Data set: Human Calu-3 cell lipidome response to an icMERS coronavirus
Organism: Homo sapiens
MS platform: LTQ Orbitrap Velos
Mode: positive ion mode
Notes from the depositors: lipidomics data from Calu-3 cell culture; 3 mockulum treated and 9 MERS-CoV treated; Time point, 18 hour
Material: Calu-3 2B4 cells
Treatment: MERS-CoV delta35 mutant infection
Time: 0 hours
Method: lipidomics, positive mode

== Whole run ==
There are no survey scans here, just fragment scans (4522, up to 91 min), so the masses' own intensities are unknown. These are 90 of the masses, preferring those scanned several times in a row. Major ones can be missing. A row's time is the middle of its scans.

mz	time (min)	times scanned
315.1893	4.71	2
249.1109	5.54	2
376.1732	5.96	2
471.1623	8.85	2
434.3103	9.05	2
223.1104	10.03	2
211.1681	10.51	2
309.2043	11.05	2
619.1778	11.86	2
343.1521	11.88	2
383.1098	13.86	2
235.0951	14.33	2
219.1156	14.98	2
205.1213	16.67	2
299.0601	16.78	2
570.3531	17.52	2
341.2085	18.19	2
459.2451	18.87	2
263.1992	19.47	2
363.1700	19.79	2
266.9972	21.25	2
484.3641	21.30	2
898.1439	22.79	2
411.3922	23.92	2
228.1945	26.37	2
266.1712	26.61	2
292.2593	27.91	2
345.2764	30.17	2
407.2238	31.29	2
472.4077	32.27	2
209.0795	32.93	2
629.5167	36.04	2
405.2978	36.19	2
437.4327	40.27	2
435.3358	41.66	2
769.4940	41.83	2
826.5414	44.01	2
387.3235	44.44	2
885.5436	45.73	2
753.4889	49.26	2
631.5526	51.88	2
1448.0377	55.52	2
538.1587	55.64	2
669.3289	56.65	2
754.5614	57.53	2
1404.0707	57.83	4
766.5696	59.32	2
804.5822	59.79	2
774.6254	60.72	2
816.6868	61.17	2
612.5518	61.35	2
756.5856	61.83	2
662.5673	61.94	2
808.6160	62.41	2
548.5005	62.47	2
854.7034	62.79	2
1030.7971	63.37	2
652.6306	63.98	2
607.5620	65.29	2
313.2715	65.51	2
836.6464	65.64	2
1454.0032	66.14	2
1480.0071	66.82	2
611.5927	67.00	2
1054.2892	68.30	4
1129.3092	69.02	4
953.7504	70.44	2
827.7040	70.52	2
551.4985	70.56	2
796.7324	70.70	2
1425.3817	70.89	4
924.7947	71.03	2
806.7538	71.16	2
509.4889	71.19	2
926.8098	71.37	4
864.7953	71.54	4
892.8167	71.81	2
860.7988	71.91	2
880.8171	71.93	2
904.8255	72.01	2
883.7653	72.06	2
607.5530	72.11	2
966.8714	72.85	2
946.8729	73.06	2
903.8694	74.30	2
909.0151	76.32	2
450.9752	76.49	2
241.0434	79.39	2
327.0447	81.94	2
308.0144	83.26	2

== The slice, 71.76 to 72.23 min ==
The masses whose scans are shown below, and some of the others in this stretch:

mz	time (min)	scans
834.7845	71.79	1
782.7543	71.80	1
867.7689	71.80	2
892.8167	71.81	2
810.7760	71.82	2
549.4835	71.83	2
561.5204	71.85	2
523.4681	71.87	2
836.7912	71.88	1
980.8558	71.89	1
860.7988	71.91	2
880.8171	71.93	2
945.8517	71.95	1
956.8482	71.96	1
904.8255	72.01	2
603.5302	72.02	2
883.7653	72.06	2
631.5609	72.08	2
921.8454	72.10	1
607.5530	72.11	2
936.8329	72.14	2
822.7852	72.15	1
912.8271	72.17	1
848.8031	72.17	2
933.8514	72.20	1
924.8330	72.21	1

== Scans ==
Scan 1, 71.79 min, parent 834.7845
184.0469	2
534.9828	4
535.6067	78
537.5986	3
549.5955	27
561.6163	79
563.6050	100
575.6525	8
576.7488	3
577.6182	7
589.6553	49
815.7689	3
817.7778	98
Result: Ion formula probably C53H104NO5+. A better scan would help confirm this.

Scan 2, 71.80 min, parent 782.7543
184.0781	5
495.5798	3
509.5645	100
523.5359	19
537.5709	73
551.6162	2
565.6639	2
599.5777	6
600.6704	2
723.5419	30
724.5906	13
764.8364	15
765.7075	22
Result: Ion formula probably C49H100NO5+.

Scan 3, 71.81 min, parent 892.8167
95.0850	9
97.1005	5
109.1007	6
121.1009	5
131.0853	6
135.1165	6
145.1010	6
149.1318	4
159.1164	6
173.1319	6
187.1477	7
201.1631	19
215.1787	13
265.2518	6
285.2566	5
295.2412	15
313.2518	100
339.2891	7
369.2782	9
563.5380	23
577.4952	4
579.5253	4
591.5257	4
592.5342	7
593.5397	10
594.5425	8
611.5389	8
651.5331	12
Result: Ion formula probably C56H108NO6+.

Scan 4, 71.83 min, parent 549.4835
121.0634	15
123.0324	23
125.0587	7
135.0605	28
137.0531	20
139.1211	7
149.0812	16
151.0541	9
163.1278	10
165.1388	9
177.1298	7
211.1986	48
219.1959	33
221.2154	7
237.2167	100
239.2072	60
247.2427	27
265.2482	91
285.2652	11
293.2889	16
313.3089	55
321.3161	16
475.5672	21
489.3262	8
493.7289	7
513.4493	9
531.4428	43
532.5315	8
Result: Ion formula probably C35H65O4+.

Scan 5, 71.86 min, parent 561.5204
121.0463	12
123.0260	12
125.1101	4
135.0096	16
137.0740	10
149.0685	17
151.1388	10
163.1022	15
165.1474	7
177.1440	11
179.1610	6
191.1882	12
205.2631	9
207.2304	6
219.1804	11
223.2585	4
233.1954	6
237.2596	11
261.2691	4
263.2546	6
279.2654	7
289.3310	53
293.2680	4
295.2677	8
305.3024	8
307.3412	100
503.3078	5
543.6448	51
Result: Ion formula probably C37H69O3+. This ion alone may not settle the call. Much of the strong signal is not assigned to this ion.

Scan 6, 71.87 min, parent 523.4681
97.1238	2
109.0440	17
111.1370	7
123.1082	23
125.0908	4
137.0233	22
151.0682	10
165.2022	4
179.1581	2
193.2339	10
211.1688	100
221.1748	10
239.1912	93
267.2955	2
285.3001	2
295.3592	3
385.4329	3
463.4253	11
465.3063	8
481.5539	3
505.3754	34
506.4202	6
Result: The ion is C33H63O4+. A better scan would help confirm this.

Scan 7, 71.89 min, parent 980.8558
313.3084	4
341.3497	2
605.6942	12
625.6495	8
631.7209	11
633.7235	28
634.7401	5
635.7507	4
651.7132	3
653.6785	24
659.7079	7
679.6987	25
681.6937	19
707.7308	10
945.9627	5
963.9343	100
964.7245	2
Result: Ion formula probably C63H114NO6+. A better scan would help confirm this.

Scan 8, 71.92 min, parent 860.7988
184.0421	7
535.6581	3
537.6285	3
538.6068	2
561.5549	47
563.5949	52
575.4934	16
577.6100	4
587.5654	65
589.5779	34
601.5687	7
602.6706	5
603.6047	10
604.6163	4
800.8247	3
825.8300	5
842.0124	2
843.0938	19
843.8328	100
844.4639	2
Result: Ion formula probably C55H106NO5+. A better scan would help confirm this.

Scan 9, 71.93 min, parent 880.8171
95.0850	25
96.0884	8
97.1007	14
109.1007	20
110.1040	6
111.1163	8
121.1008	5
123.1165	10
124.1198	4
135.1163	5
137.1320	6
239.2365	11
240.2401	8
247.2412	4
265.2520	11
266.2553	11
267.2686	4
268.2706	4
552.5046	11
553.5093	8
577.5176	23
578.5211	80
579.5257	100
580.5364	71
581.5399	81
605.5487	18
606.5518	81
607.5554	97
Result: Ion formula probably C55H108NO6+. The selected precursor is its M+2 isotope peak.

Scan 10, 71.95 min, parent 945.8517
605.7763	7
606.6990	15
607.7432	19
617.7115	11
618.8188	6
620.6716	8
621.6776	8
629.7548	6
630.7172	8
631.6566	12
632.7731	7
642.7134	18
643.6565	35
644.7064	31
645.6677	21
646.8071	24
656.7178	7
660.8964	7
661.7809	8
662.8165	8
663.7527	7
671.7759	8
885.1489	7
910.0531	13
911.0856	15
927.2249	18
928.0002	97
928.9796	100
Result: Ion formula probably C59H113N2O6+. This ion alone may not settle the call.

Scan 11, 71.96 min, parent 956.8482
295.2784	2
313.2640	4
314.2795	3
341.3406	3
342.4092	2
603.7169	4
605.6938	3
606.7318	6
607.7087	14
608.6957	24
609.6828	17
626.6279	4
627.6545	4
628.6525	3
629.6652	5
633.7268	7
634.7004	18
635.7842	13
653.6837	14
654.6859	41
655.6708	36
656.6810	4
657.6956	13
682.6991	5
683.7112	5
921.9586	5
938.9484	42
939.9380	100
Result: Ion formula probably C61H112NO6+. The selected precursor is its M+2 isotope peak.

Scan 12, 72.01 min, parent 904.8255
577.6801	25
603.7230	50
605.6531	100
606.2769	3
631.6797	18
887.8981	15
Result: Ion formula probably C57H110NO6+. A better scan would help confirm this.

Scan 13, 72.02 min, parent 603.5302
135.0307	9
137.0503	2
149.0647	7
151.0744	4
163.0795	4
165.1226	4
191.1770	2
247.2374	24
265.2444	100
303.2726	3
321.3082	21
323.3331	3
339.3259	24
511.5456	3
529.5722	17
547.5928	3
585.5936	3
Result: Ion formula probably C39H71O4+. Much of the strong signal is not assigned to this ion.

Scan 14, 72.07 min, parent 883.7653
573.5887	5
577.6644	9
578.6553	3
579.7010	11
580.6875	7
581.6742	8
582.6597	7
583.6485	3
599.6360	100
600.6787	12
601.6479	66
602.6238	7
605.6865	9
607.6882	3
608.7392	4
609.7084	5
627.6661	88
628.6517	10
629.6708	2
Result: The ion is C55H104NaO6+. A better scan would help confirm this.

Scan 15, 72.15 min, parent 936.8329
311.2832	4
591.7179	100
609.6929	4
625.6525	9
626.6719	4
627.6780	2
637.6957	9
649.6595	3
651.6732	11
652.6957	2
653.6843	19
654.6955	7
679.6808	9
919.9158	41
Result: Ion formula probably C61H110NO5+. A better scan would help confirm this.

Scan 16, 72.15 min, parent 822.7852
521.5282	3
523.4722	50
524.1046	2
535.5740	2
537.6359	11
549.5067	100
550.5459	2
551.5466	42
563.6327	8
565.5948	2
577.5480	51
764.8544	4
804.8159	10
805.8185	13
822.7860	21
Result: Ion formula probably C52H104NO5+. A better scan would help confirm this.

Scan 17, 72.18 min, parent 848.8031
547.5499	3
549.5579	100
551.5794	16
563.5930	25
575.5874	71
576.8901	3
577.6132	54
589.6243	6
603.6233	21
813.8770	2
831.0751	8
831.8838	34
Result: Ion formula probably C54H106NO5+. A better scan would help confirm this.

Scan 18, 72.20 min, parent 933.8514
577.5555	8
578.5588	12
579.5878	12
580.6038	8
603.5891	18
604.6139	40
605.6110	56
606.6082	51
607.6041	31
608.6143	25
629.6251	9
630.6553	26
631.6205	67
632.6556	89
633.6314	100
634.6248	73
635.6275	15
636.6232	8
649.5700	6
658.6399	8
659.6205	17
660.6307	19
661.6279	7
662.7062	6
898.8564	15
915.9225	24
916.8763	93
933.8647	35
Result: Ion formula probably C58H113N2O6+. This ion alone may not settle the call.

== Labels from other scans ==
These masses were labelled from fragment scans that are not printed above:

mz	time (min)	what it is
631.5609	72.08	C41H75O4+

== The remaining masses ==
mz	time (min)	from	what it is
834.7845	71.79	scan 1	tentatively C53H104NO5+
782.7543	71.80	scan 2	tentatively C49H100NO5+
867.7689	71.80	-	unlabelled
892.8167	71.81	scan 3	perhaps an isotope peak of C56H108NO6+
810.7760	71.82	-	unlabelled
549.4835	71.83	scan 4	tentatively C35H65O4+
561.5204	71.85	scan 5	tentatively C37H69O3+ (the spectrum may be mixed)
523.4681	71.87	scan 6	probably C33H63O4+
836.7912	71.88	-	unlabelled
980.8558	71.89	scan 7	tentatively C63H114NO6+
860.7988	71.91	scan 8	tentatively C55H106NO5+
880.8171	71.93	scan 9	perhaps an isotope peak of C55H108NO6+
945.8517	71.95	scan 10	tentatively C59H113N2O6+
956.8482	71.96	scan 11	perhaps an isotope peak of C61H112NO6+
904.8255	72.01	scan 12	tentatively C57H110NO6+
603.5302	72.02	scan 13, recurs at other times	tentatively C39H71O4+ (the spectrum may be mixed) (perhaps background, or a peak's tail)
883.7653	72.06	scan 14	probably C55H104NaO6+
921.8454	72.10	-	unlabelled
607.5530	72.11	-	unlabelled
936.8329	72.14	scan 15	tentatively C61H110NO5+
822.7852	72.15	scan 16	tentatively C52H104NO5+
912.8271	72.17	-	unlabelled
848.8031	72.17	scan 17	tentatively C54H106NO5+
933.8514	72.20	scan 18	tentatively C58H113N2O6+
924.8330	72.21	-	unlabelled